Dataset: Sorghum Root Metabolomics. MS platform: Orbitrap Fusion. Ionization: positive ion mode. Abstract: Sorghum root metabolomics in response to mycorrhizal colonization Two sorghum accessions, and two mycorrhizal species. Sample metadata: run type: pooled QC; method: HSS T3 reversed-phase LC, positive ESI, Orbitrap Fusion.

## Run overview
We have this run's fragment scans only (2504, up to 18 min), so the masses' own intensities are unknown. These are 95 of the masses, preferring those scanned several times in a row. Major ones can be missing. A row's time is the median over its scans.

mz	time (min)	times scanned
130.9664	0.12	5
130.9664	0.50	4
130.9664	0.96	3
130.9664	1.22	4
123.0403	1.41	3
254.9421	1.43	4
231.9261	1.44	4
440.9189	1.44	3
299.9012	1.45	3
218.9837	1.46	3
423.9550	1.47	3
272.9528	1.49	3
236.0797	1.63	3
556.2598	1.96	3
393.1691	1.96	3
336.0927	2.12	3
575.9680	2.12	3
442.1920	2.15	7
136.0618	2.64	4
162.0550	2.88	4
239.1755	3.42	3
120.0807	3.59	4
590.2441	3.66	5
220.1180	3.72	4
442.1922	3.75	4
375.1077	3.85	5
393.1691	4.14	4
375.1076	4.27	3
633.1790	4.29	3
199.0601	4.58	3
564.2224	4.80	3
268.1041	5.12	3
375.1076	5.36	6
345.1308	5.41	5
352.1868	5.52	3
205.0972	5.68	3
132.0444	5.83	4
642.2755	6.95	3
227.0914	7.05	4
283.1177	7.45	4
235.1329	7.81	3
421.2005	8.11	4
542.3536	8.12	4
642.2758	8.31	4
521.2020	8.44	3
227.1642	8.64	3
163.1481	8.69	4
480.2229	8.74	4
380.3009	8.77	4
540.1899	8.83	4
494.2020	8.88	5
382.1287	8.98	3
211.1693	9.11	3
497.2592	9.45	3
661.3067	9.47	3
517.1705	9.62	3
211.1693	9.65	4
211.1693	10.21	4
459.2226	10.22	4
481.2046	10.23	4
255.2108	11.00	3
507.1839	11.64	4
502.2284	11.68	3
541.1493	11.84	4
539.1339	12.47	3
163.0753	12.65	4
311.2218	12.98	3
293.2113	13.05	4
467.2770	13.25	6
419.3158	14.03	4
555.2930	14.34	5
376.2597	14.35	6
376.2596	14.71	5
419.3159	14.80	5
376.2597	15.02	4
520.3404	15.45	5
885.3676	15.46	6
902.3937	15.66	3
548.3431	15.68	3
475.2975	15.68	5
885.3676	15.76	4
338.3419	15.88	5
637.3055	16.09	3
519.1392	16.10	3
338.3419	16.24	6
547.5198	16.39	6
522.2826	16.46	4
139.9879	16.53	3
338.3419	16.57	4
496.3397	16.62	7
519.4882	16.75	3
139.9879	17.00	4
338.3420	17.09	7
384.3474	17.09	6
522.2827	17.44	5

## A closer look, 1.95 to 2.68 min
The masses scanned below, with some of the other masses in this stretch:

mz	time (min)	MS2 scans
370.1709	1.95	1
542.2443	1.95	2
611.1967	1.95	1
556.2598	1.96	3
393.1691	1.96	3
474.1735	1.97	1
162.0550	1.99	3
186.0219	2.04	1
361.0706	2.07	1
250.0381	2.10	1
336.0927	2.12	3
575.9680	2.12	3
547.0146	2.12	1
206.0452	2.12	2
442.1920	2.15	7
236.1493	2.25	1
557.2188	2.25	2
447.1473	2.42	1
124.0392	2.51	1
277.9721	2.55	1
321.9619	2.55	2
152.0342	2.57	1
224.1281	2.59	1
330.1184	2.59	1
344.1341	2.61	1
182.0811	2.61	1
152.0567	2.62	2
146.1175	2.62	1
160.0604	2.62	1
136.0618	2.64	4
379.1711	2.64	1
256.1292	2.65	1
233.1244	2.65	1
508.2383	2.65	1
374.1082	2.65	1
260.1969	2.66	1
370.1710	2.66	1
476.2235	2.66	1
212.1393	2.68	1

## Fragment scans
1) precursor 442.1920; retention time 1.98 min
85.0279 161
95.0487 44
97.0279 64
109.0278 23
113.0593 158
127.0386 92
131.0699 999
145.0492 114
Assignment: Ion formula C17H32NO12+; adduct and structure open. Estimated probability 1.00.
Fragment ions:
85.0279 C4H5O2+
95.0487 C6H7O+
97.0279 C5H5O2+
113.0593 C6H9O2+
127.0386 C6H7O3+
131.0699 C6H11O3+
145.0492 C6H9O4+

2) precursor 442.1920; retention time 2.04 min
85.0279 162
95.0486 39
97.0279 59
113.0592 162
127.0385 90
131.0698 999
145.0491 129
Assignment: Ion C17H32NO12+, likely [M+NH4]+ of C17H28O12; structure open. Estimated probability 0.99.
Fragment ions:
85.0279 C4H5O2+
97.0279 C5H5O2+
113.0592 C6H9O2+
127.0385 C6H7O3+
131.0698 C6H11O3+
145.0491 C6H9O4+

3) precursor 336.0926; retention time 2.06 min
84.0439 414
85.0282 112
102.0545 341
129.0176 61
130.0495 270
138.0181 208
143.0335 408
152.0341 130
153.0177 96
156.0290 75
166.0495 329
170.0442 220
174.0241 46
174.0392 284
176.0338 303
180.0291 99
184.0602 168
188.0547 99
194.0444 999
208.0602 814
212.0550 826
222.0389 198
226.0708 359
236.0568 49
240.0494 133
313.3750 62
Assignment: Ion formula C12H18NO10+; adduct and structure open. Estimated probability 0.99. Class: Carboxylic acids and derivatives.
Fragment ions:
84.0439 C4H6NO+
85.0282 C4H5O2+
102.0545 C4H8NO2+
129.0176 C5H5O4+
130.0495 C5H8NO3+
138.0181 C6H4NO3+
143.0335 C6H7O4+
152.0341 C7H6NO3+
153.0177 C7H5O4+
156.0290 C6H6NO4+
166.0495 C8H8NO3+
170.0442 C7H8NO4+
174.0241 C2H8NO8+
174.0392 C6H8NO5+
176.0338 C9H6NO3+
180.0291 C8H6NO4+
184.0602 C8H10NO4+
188.0547 C7H10NO5+
194.0444 C9H8NO4+
208.0602 C10H10NO4+
212.0550 C9H10NO5+
222.0389 C10H8NO5+
226.0708 C10H12NO5+
240.0494 C10H10NO6+

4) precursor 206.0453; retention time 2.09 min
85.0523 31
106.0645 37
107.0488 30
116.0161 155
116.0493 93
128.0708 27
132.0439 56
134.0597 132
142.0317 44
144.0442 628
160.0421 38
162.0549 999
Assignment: Ion C10H8NO4+, likely [M+H]+ of C10H7NO4; structure open. Estimated probability 0.98. Class: Quinolines and derivatives.
Fragment ions:
116.0493 C8H6N+
132.0439 C8H6NO+
134.0597 C8H8NO+
144.0442 C9H6NO+
162.0549 C9H8NO2+

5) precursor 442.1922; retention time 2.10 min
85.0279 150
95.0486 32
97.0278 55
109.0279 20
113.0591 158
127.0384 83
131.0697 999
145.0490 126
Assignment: Ion C17H32NO12+, likely [M+NH4]+ of C17H28O12; structure open. Estimated probability 0.99.
Fragment ions:
85.0279 C4H5O2+
97.0278 C5H5O2+
113.0591 C6H9O2+
127.0384 C6H7O3+
131.0697 C6H11O3+
145.0490 C6H9O4+

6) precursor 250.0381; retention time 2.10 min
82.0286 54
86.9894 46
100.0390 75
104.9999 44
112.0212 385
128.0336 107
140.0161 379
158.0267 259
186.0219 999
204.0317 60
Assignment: Ion C8H12NO6S+, likely [M+H]+ of C8H11NO6S; structure open. Estimated probability 0.98. Class: Carboxylic acids and derivatives.
Fragment ions:
82.0286 C4H4NO+
86.9894 C3H3OS+
100.0390 C4H6NO2+
104.9999 C3H5O2S+
112.0212 C5H6NS+
128.0336 C5H6NO3+
140.0161 C6H6NOS+
158.0267 C6H8NO2S+
186.0219 C7H8NO3S+
204.0317 C7H10NO4S+

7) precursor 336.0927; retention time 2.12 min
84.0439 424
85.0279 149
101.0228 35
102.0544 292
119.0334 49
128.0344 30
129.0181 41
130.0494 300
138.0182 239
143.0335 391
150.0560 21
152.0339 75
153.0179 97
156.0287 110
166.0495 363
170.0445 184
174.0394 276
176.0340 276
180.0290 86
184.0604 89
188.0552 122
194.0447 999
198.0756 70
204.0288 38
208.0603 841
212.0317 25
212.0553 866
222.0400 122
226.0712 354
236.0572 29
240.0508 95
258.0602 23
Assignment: Ion formula C12H18NO10+; adduct and structure open. Estimated probability 0.99. Class: Carboxylic acids and derivatives.
Fragment ions:
84.0439 C4H6NO+
85.0279 C4H5O2+
102.0544 C4H8NO2+
119.0334 C4H7O4+
129.0181 C5H5O4+
130.0494 C5H8NO3+
138.0182 C6H4NO3+
143.0335 C6H7O4+
152.0339 C7H6NO3+
153.0179 C7H5O4+
156.0287 C6H6NO4+
166.0495 C8H8NO3+
170.0445 C7H8NO4+
174.0394 C6H8NO5+
176.0340 C9H6NO3+
180.0290 C8H6NO4+
184.0604 C8H10NO4+
188.0552 C7H10NO5+
194.0447 C9H8NO4+
198.0756 C9H12NO4+
208.0603 C10H10NO4+
212.0553 C9H10NO5+
222.0400 C10H8NO5+
226.0712 C10H12NO5+

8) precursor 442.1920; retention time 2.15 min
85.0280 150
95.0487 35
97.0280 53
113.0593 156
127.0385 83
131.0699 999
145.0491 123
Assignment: Ion C17H32NO12+, likely [M+NH4]+ of C17H28O12; structure open. Estimated probability 0.99.
Fragment ions:
85.0280 C4H5O2+
97.0280 C5H5O2+
113.0593 C6H9O2+
127.0385 C6H7O3+
131.0699 C6H11O3+
145.0491 C6H9O4+

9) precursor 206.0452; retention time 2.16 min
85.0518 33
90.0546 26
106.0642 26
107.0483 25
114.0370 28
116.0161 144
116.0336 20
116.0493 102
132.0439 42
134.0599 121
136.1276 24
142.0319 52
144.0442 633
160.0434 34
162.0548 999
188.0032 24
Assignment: Ion C10H8NO4+, likely [M+H]+ of C10H7NO4; structure open. Estimated probability 0.98. Class: Quinolines and derivatives.
Fragment ions:
116.0493 C8H6N+
132.0439 C8H6NO+
134.0599 C8H8NO+
144.0442 C9H6NO+
162.0548 C9H8NO2+

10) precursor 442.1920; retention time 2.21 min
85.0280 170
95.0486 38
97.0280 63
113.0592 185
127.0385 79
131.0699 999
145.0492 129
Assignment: Ion C17H32NO12+, likely [M+NH4]+ of C17H28O12; structure open. Estimated probability 0.99.
Fragment ions:
85.0280 C4H5O2+
97.0280 C5H5O2+
113.0592 C6H9O2+
127.0385 C6H7O3+
131.0699 C6H11O3+
145.0492 C6H9O4+

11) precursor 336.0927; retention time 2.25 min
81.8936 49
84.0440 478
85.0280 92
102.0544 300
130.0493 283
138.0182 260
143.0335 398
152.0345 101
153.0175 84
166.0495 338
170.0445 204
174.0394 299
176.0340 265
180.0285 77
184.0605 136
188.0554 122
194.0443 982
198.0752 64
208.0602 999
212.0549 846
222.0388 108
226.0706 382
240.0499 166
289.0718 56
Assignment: Ion formula C12H18NO10+; adduct and structure open. Estimated probability 0.99. Class: Carboxylic acids and derivatives.
Fragment ions:
84.0440 C4H6NO+
85.0280 C4H5O2+
102.0544 C4H8NO2+
130.0493 C5H8NO3+
138.0182 C6H4NO3+
143.0335 C6H7O4+
152.0345 C7H6NO3+
153.0175 C7H5O4+
166.0495 C8H8NO3+
170.0445 C7H8NO4+
174.0394 C6H8NO5+
176.0340 C9H6NO3+
180.0285 C8H6NO4+
184.0605 C8H10NO4+
188.0554 C7H10NO5+
194.0443 C9H8NO4+
198.0752 C9H12NO4+
208.0602 C10H10NO4+
212.0549 C9H10NO5+
222.0388 C10H8NO5+
226.0706 C10H12NO5+
240.0499 C10H10NO6+

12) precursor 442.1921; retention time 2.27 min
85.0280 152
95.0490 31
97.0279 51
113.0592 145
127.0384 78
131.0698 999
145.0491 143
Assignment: Ion C17H32NO12+, likely [M+NH4]+ of C17H28O12; structure open. Estimated probability 0.99.
Fragment ions:
85.0280 C4H5O2+
97.0279 C5H5O2+
113.0592 C6H9O2+
127.0384 C6H7O3+
131.0698 C6H11O3+
145.0491 C6H9O4+

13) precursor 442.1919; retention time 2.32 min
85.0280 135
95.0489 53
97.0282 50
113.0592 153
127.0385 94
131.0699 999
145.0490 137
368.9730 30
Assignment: Ion C17H32NO12+, likely [M+NH4]+ of C17H28O12; structure open. Estimated probability 0.98.
Fragment ions:
85.0280 C4H5O2+
95.0489 C6H7O+
97.0282 C5H5O2+
113.0592 C6H9O2+
127.0385 C6H7O3+
131.0699 C6H11O3+
145.0490 C6H9O4+

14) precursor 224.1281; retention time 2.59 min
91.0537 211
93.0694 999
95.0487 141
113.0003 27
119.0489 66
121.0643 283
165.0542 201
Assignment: Ion formula C12H18NO3+; adduct and structure open. Estimated probability 1.00.
Fragment ions:
91.0537 C7H7+
93.0694 C7H9+
95.0487 C6H7O+
119.0489 C8H7O+
121.0643 C8H9O+
165.0542 C9H9O3+
Chance of each structure for C12H18NO3 [M]+:
0.10 tyrosine betaine, C[N+](C)(C)C(Cc1ccc(O)cc1)C(=O)O
0.05 C[N+](C)(C)CC(OC(=O)O)c1ccccc1 (in silico)
0.85 none of these

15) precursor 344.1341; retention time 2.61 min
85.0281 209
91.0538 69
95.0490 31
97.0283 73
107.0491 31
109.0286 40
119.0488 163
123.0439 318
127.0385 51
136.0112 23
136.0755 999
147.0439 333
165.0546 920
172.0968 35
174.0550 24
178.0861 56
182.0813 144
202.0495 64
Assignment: Ion formula C15H22NO8+; adduct and structure open. Estimated probability 1.00. Class: Carboxylic acids and derivatives.
Fragment ions:
85.0281 C4H5O2+
91.0538 C7H7+
97.0283 C5H5O2+
119.0488 C8H7O+
123.0439 C7H7O2+
127.0385 C6H7O3+
136.0755 C8H10NO+
147.0439 C9H7O2+
165.0546 C9H9O3+
178.0861 C10H12NO2+
182.0813 C9H12NO3+

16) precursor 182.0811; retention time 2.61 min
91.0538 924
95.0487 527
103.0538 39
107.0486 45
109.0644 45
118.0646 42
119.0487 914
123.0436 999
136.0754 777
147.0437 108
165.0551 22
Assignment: [M+H]+, C9H11NO3, NC(Cc1ccc(O)cc1)C(=O)O, Tyrosine [level 2]. Compound class: Organic acids and derivatives / Carboxylic acids and derivatives.
Fragment ions:
91.0538 C7H7+ benzyl/tropylium
95.0487 C6H7O+
103.0538 C8H7+
118.0646 C8H8N+
119.0487 C8H7O+
123.0436 C7H7O2+
136.0754 C8H10NO+ tyrosine immonium
147.0437 C9H7O2+

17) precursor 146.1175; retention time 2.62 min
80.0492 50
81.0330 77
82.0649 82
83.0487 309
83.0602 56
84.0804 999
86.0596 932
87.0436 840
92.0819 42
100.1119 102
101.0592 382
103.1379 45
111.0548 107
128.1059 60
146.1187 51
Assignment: Ion formula C7H16NO2+; adduct and structure open. Estimated probability 1.00. Class: Fatty Acyls.
Fragment ions:
80.0492 C5H6N+
82.0649 C5H8N+
83.0487 C5H7O+
84.0804 C5H10N+
86.0596 C4H8NO+
87.0436 C4H7O2+
100.1119 C6H14N+
101.0592 C5H9O2+
128.1059 C7H14NO+
146.1187 C7H16NO2+ precursor

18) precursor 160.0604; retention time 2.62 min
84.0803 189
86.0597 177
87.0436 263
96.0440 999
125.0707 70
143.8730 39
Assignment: Ion formula C6H10NO4+; adduct and structure open. Estimated probability 0.95.
Fragment ions:
86.0597 C4H8NO+
87.0436 C4H7O2+
96.0440 C5H6NO+

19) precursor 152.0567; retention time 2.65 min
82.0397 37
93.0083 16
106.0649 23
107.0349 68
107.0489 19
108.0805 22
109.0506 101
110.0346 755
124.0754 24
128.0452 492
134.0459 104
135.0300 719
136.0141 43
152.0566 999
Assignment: guanine, C5H5N5O, [M+H]+, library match (level 2). SMILES Nc1nc(=O)c2[nH]cnc2[nH]1. (Imidazopyrimidines).
Fragment ions:
109.0506 C4H5N4+
110.0346 C4H4N3O+
134.0459 C5H4N5+
135.0300 C5H3N4O+
152.0566 C5H6N5O+ precursor

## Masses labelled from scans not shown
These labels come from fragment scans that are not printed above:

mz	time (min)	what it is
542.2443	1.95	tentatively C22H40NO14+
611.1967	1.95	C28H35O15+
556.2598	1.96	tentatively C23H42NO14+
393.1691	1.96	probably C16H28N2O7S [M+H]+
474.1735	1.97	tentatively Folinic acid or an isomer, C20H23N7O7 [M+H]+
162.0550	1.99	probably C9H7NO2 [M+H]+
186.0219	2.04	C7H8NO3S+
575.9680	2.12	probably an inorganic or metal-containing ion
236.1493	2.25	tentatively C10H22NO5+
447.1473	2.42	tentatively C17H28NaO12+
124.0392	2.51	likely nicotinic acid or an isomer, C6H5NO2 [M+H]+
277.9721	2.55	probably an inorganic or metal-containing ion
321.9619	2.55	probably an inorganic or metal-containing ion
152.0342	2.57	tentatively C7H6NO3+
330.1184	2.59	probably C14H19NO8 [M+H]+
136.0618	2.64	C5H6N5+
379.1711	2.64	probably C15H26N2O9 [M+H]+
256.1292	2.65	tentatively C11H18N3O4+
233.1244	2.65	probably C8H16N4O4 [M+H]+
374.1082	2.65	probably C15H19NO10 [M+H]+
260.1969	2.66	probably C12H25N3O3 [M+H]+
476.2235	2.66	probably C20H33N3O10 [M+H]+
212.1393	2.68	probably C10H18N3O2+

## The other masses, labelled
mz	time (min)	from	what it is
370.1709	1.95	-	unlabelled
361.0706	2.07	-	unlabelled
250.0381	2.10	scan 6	probably C8H11NO6S [M+H]+
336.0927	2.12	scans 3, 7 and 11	C12H18NO10+
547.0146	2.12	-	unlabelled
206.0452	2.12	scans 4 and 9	probably C10H7NO4 [M+H]+
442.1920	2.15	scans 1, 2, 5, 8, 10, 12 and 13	probably C17H28O12 [M+NH4]+
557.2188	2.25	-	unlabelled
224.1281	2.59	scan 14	C12H18NO3+
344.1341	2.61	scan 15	C15H22NO8+
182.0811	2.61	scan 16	putatively Tyrosine, C9H11NO3 [M+H]+
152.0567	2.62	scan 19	putatively guanine, C5H5N5O [M+H]+
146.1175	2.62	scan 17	C7H16NO2+
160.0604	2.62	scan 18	C6H10NO4+
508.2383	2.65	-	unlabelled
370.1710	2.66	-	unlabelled